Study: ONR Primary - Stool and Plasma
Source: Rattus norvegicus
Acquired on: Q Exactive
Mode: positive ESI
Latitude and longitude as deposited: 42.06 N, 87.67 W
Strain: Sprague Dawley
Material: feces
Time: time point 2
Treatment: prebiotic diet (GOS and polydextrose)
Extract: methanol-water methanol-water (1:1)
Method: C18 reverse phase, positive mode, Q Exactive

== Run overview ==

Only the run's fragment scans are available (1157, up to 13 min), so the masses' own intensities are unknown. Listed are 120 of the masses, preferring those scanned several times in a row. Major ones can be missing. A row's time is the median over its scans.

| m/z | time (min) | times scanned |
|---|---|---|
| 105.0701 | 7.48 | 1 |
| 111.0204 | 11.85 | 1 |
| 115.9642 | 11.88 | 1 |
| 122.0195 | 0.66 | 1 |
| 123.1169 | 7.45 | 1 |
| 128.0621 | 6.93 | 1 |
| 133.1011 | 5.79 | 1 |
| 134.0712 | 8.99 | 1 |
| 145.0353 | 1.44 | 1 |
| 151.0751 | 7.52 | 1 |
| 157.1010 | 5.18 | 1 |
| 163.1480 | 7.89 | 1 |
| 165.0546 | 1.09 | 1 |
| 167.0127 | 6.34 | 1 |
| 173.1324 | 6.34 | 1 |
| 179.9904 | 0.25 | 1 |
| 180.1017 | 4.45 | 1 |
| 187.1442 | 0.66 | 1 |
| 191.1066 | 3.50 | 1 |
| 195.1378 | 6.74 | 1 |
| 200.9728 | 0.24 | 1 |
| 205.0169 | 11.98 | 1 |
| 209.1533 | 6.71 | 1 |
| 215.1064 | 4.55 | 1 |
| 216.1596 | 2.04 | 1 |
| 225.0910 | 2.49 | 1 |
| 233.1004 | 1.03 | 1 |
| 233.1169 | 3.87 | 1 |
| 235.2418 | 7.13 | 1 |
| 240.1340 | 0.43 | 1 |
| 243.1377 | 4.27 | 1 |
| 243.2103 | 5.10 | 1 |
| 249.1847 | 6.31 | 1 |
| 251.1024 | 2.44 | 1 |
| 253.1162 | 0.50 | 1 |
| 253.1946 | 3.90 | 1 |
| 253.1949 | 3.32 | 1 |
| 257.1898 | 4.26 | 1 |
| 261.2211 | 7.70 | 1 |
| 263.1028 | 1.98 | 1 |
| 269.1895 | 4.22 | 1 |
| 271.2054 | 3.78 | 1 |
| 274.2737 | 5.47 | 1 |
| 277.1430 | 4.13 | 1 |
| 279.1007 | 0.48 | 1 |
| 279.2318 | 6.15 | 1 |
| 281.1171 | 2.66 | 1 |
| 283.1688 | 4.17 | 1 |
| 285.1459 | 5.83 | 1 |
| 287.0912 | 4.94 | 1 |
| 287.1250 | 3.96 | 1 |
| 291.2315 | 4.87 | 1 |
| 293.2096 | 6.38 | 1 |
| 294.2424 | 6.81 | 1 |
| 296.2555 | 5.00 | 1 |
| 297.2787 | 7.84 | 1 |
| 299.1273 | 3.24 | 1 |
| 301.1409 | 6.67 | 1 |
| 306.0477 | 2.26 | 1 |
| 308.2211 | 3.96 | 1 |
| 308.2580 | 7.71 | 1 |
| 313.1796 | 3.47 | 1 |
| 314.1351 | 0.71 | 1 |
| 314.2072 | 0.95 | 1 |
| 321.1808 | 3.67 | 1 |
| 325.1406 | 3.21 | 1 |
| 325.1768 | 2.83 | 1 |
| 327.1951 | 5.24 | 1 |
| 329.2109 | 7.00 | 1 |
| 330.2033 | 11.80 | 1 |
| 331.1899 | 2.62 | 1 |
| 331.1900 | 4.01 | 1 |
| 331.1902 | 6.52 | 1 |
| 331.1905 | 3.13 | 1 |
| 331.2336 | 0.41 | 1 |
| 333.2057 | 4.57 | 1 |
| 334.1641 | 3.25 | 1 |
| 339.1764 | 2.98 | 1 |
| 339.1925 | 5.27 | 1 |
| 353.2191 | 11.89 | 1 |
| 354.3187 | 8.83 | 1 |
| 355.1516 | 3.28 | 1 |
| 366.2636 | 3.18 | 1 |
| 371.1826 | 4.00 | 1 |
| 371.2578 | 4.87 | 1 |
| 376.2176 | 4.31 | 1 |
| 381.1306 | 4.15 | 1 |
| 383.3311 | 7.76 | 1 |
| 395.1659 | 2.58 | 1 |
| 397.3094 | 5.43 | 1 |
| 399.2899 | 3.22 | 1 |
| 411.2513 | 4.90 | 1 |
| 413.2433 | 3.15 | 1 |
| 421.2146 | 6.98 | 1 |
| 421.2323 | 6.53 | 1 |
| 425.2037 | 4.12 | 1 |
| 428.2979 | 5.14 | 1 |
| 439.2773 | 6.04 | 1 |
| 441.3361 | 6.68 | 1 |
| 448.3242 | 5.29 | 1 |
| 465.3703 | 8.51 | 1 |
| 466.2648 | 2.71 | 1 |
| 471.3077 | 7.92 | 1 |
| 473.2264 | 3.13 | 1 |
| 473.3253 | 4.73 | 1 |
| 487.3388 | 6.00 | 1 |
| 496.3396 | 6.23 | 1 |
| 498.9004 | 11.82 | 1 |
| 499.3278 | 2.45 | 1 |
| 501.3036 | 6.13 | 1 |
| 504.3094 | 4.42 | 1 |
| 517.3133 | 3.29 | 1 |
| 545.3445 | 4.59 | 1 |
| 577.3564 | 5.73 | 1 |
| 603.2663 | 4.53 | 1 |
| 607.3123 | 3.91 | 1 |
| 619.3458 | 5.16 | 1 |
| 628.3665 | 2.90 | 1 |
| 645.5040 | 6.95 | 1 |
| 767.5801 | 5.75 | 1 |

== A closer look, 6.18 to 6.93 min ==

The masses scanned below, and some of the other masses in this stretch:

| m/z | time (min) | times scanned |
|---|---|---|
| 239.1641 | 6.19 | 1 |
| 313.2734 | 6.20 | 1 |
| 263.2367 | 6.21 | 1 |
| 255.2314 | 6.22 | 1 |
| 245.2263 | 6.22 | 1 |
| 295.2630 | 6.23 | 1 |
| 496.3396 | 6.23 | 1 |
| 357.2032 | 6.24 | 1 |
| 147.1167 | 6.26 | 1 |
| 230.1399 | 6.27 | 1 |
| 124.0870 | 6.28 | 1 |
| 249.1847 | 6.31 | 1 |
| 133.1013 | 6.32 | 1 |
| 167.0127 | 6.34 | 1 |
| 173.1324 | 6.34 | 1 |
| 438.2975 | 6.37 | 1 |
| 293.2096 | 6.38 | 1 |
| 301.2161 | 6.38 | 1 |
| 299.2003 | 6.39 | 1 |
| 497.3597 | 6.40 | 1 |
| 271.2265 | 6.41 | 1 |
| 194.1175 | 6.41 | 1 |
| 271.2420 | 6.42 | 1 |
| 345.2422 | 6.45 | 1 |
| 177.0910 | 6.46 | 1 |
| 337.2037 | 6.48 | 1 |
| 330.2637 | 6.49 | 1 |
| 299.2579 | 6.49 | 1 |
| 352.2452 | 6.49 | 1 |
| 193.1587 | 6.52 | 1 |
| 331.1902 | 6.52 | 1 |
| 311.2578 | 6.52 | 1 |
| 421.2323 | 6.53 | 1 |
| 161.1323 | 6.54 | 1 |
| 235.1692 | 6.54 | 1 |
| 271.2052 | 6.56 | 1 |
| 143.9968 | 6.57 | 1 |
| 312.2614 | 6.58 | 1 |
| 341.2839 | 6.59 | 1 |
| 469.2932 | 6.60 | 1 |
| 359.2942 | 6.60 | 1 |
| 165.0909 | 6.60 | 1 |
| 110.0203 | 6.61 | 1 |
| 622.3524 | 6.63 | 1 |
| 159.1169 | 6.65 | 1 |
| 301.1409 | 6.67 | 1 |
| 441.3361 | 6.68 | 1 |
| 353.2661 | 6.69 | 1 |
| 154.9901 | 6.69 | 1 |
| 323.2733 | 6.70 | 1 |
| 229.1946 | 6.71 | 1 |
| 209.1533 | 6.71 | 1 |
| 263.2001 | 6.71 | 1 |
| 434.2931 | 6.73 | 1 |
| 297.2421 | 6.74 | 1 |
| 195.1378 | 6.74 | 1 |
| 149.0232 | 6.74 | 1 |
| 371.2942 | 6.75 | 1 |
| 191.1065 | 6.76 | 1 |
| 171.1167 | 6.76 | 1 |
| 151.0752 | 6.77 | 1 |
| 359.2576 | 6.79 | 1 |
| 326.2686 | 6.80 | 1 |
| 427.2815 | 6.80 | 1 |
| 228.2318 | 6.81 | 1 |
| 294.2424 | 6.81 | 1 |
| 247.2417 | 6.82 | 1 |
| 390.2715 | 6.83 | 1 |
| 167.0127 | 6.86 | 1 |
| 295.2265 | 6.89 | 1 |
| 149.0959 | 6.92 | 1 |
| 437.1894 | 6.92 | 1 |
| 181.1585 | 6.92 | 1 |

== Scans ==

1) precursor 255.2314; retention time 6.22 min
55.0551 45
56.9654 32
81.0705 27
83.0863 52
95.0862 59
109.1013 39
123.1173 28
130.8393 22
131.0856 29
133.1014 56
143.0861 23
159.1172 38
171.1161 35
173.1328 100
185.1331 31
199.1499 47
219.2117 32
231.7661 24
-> The ion is C16H31O2+. A better scan would help confirm this.

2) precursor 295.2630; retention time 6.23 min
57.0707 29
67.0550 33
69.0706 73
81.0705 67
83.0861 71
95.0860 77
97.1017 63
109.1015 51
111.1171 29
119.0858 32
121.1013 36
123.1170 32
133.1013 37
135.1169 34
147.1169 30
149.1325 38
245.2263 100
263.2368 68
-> Tentatively the lipid FA 18:1;O methyl ester (C19H36O3, [M+H-H2O]+). Confidence 0.66.
Assigned peaks:
57.0707: C4H9+
67.0550: C5H7+
69.0706: C5H9+
81.0705: C6H9+
83.0861: C6H11+
95.0860: C7H11+
97.1017: C7H13+
109.1015: C8H13+
111.1171: C8H15+
119.0858: C9H11+
121.1013: C9H13+
123.1170: C9H15+
133.1013: C10H13+
135.1169: C10H15+
147.1169: C11H15+
149.1325: C11H17+
245.2263: C18H29+
263.2368: C18H31O+ (CH4O lost)

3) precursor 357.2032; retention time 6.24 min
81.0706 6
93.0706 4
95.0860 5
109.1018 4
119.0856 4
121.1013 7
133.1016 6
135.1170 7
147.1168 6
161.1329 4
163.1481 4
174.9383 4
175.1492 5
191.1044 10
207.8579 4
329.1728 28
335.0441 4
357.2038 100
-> Ion formula probably C20H30NaO4+. A better scan would help confirm this. Confidence 0.79.
Assigned peaks:
81.0706: C6H9+
93.0706: C7H9+
95.0860: C7H11+
109.1018: C8H13+
119.0856: C9H11+
121.1013: C9H13+
133.1016: C10H13+
135.1170: C10H15+
147.1168: C11H15+
161.1329: C12H17+
163.1481: C12H19+
175.1492: C13H19+
191.1044: C10H16NaO2+
329.1728: C18H26NaO4+ (C2H4 lost)
357.2038: precursor

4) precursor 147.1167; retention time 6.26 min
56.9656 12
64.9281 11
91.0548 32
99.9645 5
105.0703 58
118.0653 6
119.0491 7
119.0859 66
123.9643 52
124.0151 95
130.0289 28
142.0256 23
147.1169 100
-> Ion formula probably C11H15+.

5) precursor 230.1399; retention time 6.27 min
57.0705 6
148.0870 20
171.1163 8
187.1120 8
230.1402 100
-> C12H16N5+; most likely C12H15N5 as [M+H]+. No structure assigned. A better scan would help confirm this. Confidence 0.90.
Possible structures for C12H15N5 [M+H]+ (probability):
Cc1cc(Nc2cc(C)nc(C)n2)nc(C)n1 0.44
Cc1cc(Nc2nc(C)cc(C)n2)nc(C)n1 (in silico) 0.03
none of these 0.53
Assigned peaks:
57.0705: C4H9+
148.0870: C8H10N3+ (C4H6N2 lost)
230.1402: precursor

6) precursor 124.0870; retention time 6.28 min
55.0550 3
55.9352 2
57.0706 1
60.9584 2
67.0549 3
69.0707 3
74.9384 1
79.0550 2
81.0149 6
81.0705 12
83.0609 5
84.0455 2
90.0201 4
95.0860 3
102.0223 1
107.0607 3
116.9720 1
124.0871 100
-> The ion is C6H10N3+.

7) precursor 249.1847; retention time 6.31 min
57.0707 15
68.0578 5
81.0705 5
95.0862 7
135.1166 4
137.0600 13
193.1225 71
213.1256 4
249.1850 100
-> [M+H]+ of C16H24O2, probably 3',5'-Bis(tert-butyl)-4'-hydroxyacetophenone, CC(=O)c1cc(C(C)(C)C)c(O)c(C(C)(C)C)c1. Confidence 0.75.
Possible structures for C16H24O2 [M+H]+ (probability):
3',5'-Bis(tert-butyl)-4'-hydroxyacetophenone, CC(=O)c1cc(C(C)(C)C)c(O)c(C(C)(C)C)c1 0.75
1-(3,5-ditert-butyl-2-hydroxyphenyl)ethanone, CC(=O)c1cc(C(C)(C)C)cc(C(C)(C)C)c1O 0.03
7-tert-butyl-2,2,8-trimethyl-3,4-dihydrochromen-6-ol, Cc1c2c(cc(O)c1C(C)(C)C)CCC(C)(C)O2 0.03
none of these 0.19
Assigned peaks:
57.0707: C4H9+ (*C(C)(C)C)
81.0705: C6H9+
95.0862: C7H11+
135.1166: C10H15+
137.0600: C8H9O2+
193.1225: C12H17O2+ (*c1cc(C(C)=O)cc(C(C)(C)C)c1O)
249.1850: precursor

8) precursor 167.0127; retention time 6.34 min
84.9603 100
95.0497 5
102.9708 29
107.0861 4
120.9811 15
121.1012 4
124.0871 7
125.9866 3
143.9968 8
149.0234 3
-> Reads as inorganic or metal-containing ion. Confidence 0.80.

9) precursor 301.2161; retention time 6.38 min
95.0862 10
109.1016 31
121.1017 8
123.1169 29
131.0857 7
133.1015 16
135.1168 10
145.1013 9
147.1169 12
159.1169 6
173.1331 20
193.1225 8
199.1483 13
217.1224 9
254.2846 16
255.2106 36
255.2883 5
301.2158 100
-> The ion is C20H29O2+. Confidence 1.00.
Assigned peaks:
95.0862: C7H11+
109.1016: C8H13+
121.1017: C9H13+
123.1169: C9H15+
131.0857: C10H11+
133.1015: C10H13+
135.1168: C10H15+
145.1013: C11H13+
147.1169: C11H15+
159.1169: C12H15+
173.1331: C13H17+
193.1225: C12H17O2+
199.1483: C15H19+
217.1224: C14H17O2+ (C6H12 lost)
255.2106: C19H27+ (CH2O2 lost)
301.2158: precursor

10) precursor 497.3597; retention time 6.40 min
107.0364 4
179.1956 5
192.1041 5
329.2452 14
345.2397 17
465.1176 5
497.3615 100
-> Ion formula probably C30H50NaO4+. A better scan would help confirm this. Confidence 0.86.
Possible structures for C30H50O4 [M+Na]+ (probability):
Bryodulcosigenin, CC(CCC(O)C(C)(C)O)C1CCC2(C)C3CC=C4C(CCC(O)C4(C)C)C3(C)C(=O)CC12C 0.18
none of these 0.82
Assigned peaks:
329.2452: C20H34NaO2+
345.2397: C20H34NaO3+
497.3615: precursor

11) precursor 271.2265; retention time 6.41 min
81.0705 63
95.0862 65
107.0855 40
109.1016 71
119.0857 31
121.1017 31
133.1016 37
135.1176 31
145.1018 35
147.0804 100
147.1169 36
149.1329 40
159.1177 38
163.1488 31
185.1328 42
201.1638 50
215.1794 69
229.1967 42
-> The ion is C16H31O3+. Confidence 0.98.
Assigned peaks:
81.0705: C6H9+
95.0862: C7H11+
107.0855: C8H11+
109.1016: C8H13+
119.0857: C9H11+
121.1017: C9H13+
133.1016: C10H13+
135.1176: C10H15+
145.1018: C11H13+
147.1169: C11H15+
149.1329: C11H17+
201.1638: C15H21+

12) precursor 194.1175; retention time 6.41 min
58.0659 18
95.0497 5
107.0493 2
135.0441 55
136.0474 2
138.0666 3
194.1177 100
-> [M]+ of C11H16NO2; best candidate, uncertain: (4-carboxyphenyl)methyl-trimethylazanium, C[N+](C)(C)Cc1ccc(C(=O)O)cc1. Confidence 0.57.
Possible structures for C11H16NO2 [M]+ (probability):
(4-carboxyphenyl)methyl-trimethylazanium, C[N+](C)(C)Cc1ccc(C(=O)O)cc1 0.57
(3-carboxyphenyl)methyl-trimethylazanium, C[N+](C)(C)Cc1cccc(C(=O)O)c1 0.06
none of these 0.37
Assigned peaks:
58.0659: C3H8N+
95.0497: C6H7O+ (C5H9NO lost)
107.0493: C7H7O+ (C4H9NO lost)
135.0441: C8H7O2+ (C3H9N lost)
194.1177: precursor

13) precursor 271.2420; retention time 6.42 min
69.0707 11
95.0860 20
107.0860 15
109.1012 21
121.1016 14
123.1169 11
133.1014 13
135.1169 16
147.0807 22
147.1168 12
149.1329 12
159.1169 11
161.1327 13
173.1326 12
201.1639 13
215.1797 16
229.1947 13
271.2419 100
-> The ion is C20H31+. Confidence 1.00.
Assigned peaks:
69.0707: C5H9+
95.0860: C7H11+
107.0860: C8H11+
109.1012: C8H13+
121.1016: C9H13+
123.1169: C9H15+
133.1014: C10H13+
135.1169: C10H15+
147.1168: C11H15+
149.1329: C11H17+
159.1169: C12H15+
161.1327: C12H17+
173.1326: C13H17+ (C7H14 lost)
201.1639: C15H21+ (C5H10 lost)
215.1797: C16H23+ (C4H8 lost)
229.1947: C17H25+ (C3H6 lost)
271.2419: precursor

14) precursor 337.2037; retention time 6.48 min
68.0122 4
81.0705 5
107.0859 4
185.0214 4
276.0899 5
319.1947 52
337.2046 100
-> Ranked ion formulas (unconfirmed): C19H30ClN2O+, score 0.57; C18H30N2O2P+, score 0.13. If right, neutral C19H29ClN2O, [M+H]+. If C19H30ClN2O+: fragments: 319.1947 C19H28ClN2+, 107.0859 C8H11+, 81.0705 C6H9+. Losses from the precursor: H2O to 319.1947.

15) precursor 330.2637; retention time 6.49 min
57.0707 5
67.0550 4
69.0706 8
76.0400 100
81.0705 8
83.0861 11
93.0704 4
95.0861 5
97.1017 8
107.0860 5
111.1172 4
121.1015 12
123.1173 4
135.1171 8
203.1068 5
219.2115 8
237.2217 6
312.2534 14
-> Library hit: 3-hydroxyhexadecanoyl glycine; C18H35NO4; [M+H]+; CCCCCCCCCCCCCC(O)CC(=O)NCC(=O)O. The spectrum does not place double bonds or branches.
Assigned peaks:
57.0707: C4H9+
67.0550: C5H7+
69.0706: C5H9+
76.0400: C2H6NO2+
81.0705: C6H9+
83.0861: C6H11+
93.0704: C7H9+
95.0861: C7H11+
97.1017: C7H13+
107.0860: C8H11+
111.1172: C8H15+
121.1015: C9H13+
123.1173: C9H15+
135.1171: C10H15+
219.2115: C16H27+
237.2217: C16H29O+ (C2H7NO3 lost)
312.2534: C18H34NO3+ (H2O lost)

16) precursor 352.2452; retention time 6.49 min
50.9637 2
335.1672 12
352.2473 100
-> Comes out with scan 15, and together they fit one molecule, C18H35NO4, as [M+H]+ there and [M+Na]+ here. That would make the ion C18H35NNaO4+.

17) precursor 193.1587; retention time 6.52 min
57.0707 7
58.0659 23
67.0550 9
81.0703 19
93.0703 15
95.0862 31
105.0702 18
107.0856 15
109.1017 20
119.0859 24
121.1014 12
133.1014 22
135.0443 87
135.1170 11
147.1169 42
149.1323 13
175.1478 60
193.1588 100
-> C13H21O+; most likely C13H20O as [M+H]+. No structure assigned. Confidence 0.81.
Assigned peaks:
57.0707: C4H9+
67.0550: C5H7+
81.0703: C6H9+
93.0703: C7H9+
95.0862: C7H11+ (C6H10O lost)
105.0702: C8H9+ (C5H12O lost)
107.0856: C8H11+ (C5H10O lost)
109.1017: C8H13+ (C5H8O lost)
119.0859: C9H11+ (C4H10O lost)
121.1014: C9H13+ (C4H8O lost)
133.1014: C10H13+ (C3H8O lost)
135.1170: C10H15+ (C3H6O lost)
147.1169: C11H15+ (C2H6O lost)
149.1323: C11H17+ (C2H4O lost)
175.1478: C13H19+ (H2O lost)
193.1588: precursor

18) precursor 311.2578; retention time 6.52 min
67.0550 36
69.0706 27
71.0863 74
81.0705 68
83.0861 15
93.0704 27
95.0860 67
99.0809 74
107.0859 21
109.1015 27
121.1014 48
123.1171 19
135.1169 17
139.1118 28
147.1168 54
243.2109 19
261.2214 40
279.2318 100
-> Tentatively the lipid FA 18:2;O methyl ester (C19H34O3, [M+H]+). Confidence 0.66.
Assigned peaks:
67.0550: C5H7+
69.0706: C5H9+
71.0863: C5H11+
81.0705: C6H9+
83.0861: C6H11+
93.0704: C7H9+
95.0860: C7H11+
99.0809: C6H11O+
107.0859: C8H11+
109.1015: C8H13+
121.1014: C9H13+
123.1171: C9H15+
135.1169: C10H15+
139.1118: C9H15O+
147.1168: C11H15+
243.2109: C18H27+
261.2214: C18H29O+
279.2318: C18H31O2+ (CH4O lost)

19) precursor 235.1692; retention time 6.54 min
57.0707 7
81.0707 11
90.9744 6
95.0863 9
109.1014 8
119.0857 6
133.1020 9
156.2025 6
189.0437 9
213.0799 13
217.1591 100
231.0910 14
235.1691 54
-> [M+H]+ of C15H22O2; a weak lead is Valerenic acid, CC(=CC1CCC(C)C2CCC(C)=C12)C(=O)O or something close to it. Confidence 0.53.
Possible structures for C15H22O2 [M+H]+ (probability):
Valerenic acid, CC(=CC1CCC(C)C2CCC(C)=C12)C(=O)O 0.40
none of these 0.60
Assigned peaks:
57.0707: C4H9+
81.0707: C6H9+
95.0863: C7H11+
109.1014: C8H13+
119.0857: C9H11+
133.1020: C10H13+
217.1591: C15H21O+ (H2O lost)
235.1691: precursor

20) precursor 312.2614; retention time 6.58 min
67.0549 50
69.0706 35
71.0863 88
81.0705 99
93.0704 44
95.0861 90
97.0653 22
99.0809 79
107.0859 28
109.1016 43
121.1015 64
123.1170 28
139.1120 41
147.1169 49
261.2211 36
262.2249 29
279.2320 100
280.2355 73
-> Tentatively the lipid FA 18:2;O methyl ester (C19H34O3, [M+H]+). What was isolated is the M+1 isotope of that ion. Confidence 0.50.

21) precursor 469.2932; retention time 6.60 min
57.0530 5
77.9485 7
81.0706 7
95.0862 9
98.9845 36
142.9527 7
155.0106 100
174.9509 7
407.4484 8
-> Likely the lipid LPG O-16:1 (C22H45O8P, [M+H]+). A better scan would help confirm this. Confidence 0.84.
Assigned peaks:
81.0706: C6H9+
95.0862: C7H11+
98.9845: H4O4P+
142.9527: C4O4P+
155.0106: C3H8O5P+

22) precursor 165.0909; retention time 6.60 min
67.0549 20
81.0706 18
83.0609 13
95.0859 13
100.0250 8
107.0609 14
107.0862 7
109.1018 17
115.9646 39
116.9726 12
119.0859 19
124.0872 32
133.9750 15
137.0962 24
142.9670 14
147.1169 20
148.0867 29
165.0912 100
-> C10H13O2+; most likely C10H12O2 as [M+H]+. No structure assigned.

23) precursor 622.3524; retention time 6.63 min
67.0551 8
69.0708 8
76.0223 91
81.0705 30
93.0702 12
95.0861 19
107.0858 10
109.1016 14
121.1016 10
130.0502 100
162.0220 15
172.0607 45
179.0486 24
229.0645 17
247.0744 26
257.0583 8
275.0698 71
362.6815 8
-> C32H52N3O7S+; most likely C32H51N3O7S as [M+H]+. No structure assigned. Confidence 0.77.
Possible structures for C32H51N3O7S [M+H]+ (probability):
CC(=O)NC(CCC(=O)NC(CS)C(=O)NCC(=O)OCC=C(C)CCC=C(C)CCC=C(C)CCC=C(C)C)C(=O)O (in silico) 0.08
CC(=O)NC(CCC(=O)NC(CSCC=C(C)CCC=C(C)CCC=C(C)CCC=C(C)C)C(=O)NCC(=O)O)C(=O)O (in silico) 0.03
none of these 0.89
Assigned peaks:
67.0551: C5H7+
69.0708: C5H9+
76.0223: C2H6NS+
81.0705: C6H9+
93.0702: C7H9+
95.0861: C7H11+
107.0858: C8H11+
109.1016: C8H13+
121.1016: C9H13+
130.0502: C5H8NO3+
162.0220: C5H8NO3S+
172.0607: C7H10NO4+

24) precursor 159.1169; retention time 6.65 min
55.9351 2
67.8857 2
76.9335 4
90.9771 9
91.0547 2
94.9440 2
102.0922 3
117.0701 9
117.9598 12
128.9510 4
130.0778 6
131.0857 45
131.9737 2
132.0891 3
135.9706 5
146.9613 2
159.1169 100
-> The ion is C12H15+. A better scan would help confirm this. Confidence 0.94.
Assigned peaks:
91.0547: C7H7+ (C5H8 lost)
117.0701: C9H9+ (C3H6 lost)
130.0778: C10H10+•
131.0857: C10H11+ (C2H4 lost)
159.1169: precursor

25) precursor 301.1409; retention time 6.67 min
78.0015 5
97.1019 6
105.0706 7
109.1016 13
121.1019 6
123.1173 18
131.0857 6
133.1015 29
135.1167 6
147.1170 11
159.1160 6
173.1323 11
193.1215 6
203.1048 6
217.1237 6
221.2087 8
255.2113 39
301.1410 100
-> C16H22NaO4+; most likely C16H22O4 as [M+Na]+. No structure assigned. Confidence 0.73.
Possible structures for C16H22O4 [M+Na]+ (probability):
Dibutyl phthalate, CCCCOC(=O)c1ccccc1C(=O)OCCCC 0.22
Diisobutyl phthalate, CC(C)COC(=O)c1ccccc1C(=O)OCC(C)C 0.08
Dibutyl terephthalate, CCCCOC(=O)c1ccc(C(=O)OCCCC)cc1 0.06
none of these 0.64
Assigned peaks:
97.1019: C7H13+
105.0706: C8H9+
109.1016: C8H13+
121.1019: C9H13+
123.1173: C9H15+
131.0857: C10H11+
133.1015: C10H13+
135.1167: C10H15+
147.1170: C11H15+
173.1323: C13H17+
203.1048: C11H16NaO2+ (C5H6O2 lost)
301.1410: precursor

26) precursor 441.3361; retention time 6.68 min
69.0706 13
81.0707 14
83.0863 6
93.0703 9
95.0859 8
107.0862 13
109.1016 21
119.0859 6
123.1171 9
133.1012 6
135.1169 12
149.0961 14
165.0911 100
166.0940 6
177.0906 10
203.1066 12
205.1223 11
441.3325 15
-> [M+H]+ of C29H44O3; a weak lead is 13'-hydroxy-alpha-tocotrienol, CC(=CCCC(C)=CCCC(C)=CCCC1(C)CCc2c(C)c(O)c(C)c(C)c2O1)CO or something close to it. Confidence 0.51. Likely class: Prenol lipids.
Possible structures for C29H44O3 [M+H]+ (probability):
13'-hydroxy-alpha-tocotrienol, CC(=CCCC(C)=CCCC(C)=CCCC1(C)CCc2c(C)c(O)c(C)c(C)c2O1)CO 0.34
Vatiquinone, CC(C)=CCCC(C)=CCCC(C)=CCCC(C)(O)CCC1=C(C)C(=O)C(C)=C(C)C1=O 0.06
none of these 0.60
Assigned peaks:
69.0706: C5H9+
81.0707: C6H9+
83.0863: C6H11+
93.0703: C7H9+
95.0859: C7H11+
107.0862: C8H11+
109.1016: C8H13+
119.0859: C9H11+
123.1171: C9H15+
133.1012: C10H13+
135.1169: C10H15+
149.0961: C10H13O+
165.0911: C10H13O2+
177.0906: C11H13O2+
203.1066: C13H15O2+
205.1223: C13H17O2+
441.3325: precursor

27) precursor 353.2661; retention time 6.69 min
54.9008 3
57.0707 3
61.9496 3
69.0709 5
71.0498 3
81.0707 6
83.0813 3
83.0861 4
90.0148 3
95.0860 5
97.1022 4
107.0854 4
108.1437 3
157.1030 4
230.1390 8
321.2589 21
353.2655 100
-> By mass alone: 107.0854 C8H11+, 95.0860 C7H11+, 83.0861 C6H11+.

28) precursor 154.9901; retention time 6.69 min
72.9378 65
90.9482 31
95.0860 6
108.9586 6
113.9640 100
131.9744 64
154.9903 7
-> Reads as inorganic or metal-containing ion. Confidence 0.80.

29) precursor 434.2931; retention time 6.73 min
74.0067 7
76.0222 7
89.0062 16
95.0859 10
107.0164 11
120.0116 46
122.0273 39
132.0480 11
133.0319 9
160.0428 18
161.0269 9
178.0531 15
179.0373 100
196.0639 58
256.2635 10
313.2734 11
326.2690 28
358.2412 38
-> [M+H]+ of C22H43NO5S; a weak lead is CCCCCCCCCCCCCCCC(=O)NC(CSCC(O)CO)C(=O)O or something close to it. Confidence 0.51.
Assigned peaks:
74.0067: C2H4NS+
76.0222: C2H6NS+
89.0062: C3H5OS+
95.0859: C7H11+
107.0164: C3H7O2S+
120.0116: C3H6NO2S+
122.0273: C3H8NO2S+
132.0480: C5H10NOS+
133.0319: C5H9O2S+
160.0428: C6H10NO2S+
161.0269: C6H9O3S+
178.0531: C6H12NO3S+
179.0373: C6H11O4S+
196.0639: C6H14NO4S+
256.2635: C16H34NO+
313.2734: C19H37O3+
326.2690: C19H36NO3+
358.2412: C19H36NO3S+ (C3H8O2 lost)

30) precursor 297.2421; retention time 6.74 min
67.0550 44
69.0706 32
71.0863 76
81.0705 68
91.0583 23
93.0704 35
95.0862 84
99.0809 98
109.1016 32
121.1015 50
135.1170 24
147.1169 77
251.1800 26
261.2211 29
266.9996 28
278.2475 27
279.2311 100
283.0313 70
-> The ion is C18H33O3+. Confidence 1.00.
Assigned peaks:
67.0550: C5H7+
69.0706: C5H9+
71.0863: C5H11+
81.0705: C6H9+
93.0704: C7H9+
95.0862: C7H11+
99.0809: C6H11O+
109.1016: C8H13+
121.1015: C9H13+
135.1170: C10H15+
147.1169: C11H15+
261.2211: C18H29O+ (2 H2O lost)

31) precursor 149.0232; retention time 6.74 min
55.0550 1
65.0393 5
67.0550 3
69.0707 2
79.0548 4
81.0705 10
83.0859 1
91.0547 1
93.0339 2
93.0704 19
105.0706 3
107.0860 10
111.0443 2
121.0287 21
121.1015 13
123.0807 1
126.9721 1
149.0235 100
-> The ion is C8H5O3+.

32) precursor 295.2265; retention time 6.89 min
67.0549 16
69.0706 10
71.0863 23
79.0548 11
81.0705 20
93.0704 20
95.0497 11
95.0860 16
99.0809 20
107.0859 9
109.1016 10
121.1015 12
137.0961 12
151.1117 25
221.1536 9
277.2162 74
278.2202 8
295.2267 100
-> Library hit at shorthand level: FA 18:3;O | C18H30O3 | [M+H]+. The places of the oxygens and of any double bond are not determined.
Assigned peaks:
67.0549: C5H7+
69.0706: C5H9+
71.0863: C5H11+
79.0548: C6H7+
81.0705: C6H9+
93.0704: C7H9+
95.0497: C6H7O+
95.0860: C7H11+
99.0809: C6H11O+
107.0859: C8H11+
109.1016: C8H13+
121.1015: C9H13+
137.0961: C9H13O+
151.1117: C10H15O+
277.2162: C18H29O2+ (H2O lost)
295.2267: precursor

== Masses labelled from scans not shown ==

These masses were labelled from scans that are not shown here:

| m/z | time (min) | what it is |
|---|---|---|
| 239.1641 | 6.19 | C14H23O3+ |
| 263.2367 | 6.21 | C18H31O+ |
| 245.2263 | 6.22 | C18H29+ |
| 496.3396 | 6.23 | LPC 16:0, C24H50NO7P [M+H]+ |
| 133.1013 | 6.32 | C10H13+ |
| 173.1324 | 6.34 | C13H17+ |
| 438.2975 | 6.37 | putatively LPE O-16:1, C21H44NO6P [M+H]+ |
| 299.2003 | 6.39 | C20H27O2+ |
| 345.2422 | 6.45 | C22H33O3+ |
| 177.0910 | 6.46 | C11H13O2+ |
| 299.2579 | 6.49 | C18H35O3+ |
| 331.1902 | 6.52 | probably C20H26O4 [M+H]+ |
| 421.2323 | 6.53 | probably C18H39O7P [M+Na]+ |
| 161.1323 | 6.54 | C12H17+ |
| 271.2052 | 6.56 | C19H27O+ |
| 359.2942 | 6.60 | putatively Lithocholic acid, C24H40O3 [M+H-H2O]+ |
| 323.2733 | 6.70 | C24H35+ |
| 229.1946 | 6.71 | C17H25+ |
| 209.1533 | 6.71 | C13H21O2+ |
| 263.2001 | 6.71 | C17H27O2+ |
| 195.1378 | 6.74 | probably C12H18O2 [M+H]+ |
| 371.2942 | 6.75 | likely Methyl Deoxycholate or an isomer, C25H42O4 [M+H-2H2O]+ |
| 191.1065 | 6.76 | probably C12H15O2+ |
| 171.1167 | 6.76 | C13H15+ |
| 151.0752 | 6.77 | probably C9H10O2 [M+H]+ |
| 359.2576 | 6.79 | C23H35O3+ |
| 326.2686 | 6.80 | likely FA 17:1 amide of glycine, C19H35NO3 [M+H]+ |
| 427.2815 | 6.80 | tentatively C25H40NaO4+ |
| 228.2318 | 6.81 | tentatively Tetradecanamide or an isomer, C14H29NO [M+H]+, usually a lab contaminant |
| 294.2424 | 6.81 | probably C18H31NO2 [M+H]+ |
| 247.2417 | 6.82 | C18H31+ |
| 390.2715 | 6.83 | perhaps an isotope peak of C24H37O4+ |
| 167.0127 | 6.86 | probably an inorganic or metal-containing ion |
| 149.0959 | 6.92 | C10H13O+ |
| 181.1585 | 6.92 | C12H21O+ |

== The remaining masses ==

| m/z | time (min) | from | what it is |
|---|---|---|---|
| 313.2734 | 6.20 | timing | probably [M+H]+ of the molecule that gives 295.2630 (tentatively FA 18:1;O methyl ester) |
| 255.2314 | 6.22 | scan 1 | probably C16H31O2+ |
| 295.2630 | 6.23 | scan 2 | tentatively FA 18:1;O methyl ester, C19H36O3 [M+H-H2O]+ |
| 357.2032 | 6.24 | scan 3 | tentatively C20H30NaO4+ |
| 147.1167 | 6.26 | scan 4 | tentatively C11H15+ |
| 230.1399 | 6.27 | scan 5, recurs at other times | probably C12H15N5 [M+H]+ (perhaps background, or a peak's tail) |
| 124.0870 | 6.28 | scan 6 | probably C6H10N3+ |
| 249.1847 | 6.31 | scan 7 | likely 3',5'-Bis(tert-butyl)-4'-hydroxyacetophenone, C16H24O2 [M+H]+, usually a lab contaminant |
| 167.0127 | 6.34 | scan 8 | probably an inorganic or metal-containing ion |
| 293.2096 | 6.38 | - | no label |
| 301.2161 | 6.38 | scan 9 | C20H29O2+ |
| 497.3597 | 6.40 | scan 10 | tentatively C30H50NaO4+ |
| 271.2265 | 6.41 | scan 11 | C16H31O3+ |
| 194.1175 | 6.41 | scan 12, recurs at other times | tentatively (4-carboxyphenyl)methyl-trimethylazanium, C11H16NO2 [M]+, usually a lab contaminant (perhaps background, or a peak's tail) |
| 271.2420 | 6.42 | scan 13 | C20H31+ |
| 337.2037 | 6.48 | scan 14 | no label |
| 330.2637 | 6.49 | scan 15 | putatively 3-hydroxyhexadecanoyl glycine or an isomer, C18H35NO4 [M+H]+ |
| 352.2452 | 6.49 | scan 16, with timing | probably [M+Na]+ of the molecule that gives 330.2637 (putatively 3-hydroxyhexadecanoyl glycine or an isomer) |
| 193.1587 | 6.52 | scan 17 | probably C13H20O [M+H]+ |
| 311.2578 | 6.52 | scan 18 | tentatively FA 18:2;O methyl ester, C19H34O3 [M+H]+ |
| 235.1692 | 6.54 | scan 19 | tentatively Valerenic acid or an isomer, C15H22O2 [M+H]+ |
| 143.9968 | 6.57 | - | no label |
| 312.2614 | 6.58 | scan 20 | perhaps an isotope peak of C19H35O3+ |
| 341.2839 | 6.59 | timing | probably [M+H-2H2O]+ of the molecule that gives 359.2942 (putatively Lithocholic acid) |
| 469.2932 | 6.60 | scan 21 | likely LPG O-16:1, C22H45O8P [M+H]+ |
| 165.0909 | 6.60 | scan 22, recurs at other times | probably C10H12O2 [M+H]+ (perhaps background, or a peak's tail) |
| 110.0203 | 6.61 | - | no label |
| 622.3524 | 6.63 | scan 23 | probably C32H51N3O7S [M+H]+ |
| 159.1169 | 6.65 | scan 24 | probably C12H15+ |
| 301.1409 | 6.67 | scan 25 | probably C16H22O4 [M+Na]+ |
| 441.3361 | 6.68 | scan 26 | tentatively 13'-hydroxy-alpha-tocotrienol or an isomer, C29H44O3 [M+H]+ |
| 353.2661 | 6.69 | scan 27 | no label |
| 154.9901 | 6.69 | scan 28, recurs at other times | probably an inorganic or metal-containing ion (perhaps background, or a peak's tail) |
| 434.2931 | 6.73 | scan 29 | tentatively CCCCCCCCCCCCCCCC(=O)NC(CSCC(O)CO)C(=O)O or an isomer, C22H43NO5S [M+H]+ |
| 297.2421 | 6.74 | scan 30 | C18H33O3+ |
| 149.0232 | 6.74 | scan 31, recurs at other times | probably C8H5O3+ (perhaps background, or a peak's tail) |
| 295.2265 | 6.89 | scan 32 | putatively FA 18:3;O, C18H30O3 [M+H]+ |
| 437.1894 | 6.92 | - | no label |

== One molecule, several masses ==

- At 6.23 min, 2 masses probably come from one molecule, tentatively FA 18:1;O methyl ester (C19H36O3): 295.2630 [M+H-H2O]+ and 313.2734 [M+H]+.
- At 6.49 min, 2 masses probably come from one molecule, putatively 3-hydroxyhexadecanoyl glycine or an isomer (C18H35NO4): 330.2637 [M+H]+ and 352.2452 [M+Na]+.
- At 6.60 min, 2 masses probably come from one molecule, putatively Lithocholic acid (C24H40O3): 359.2942 [M+H-H2O]+ and 341.2839 [M+H-2H2O]+.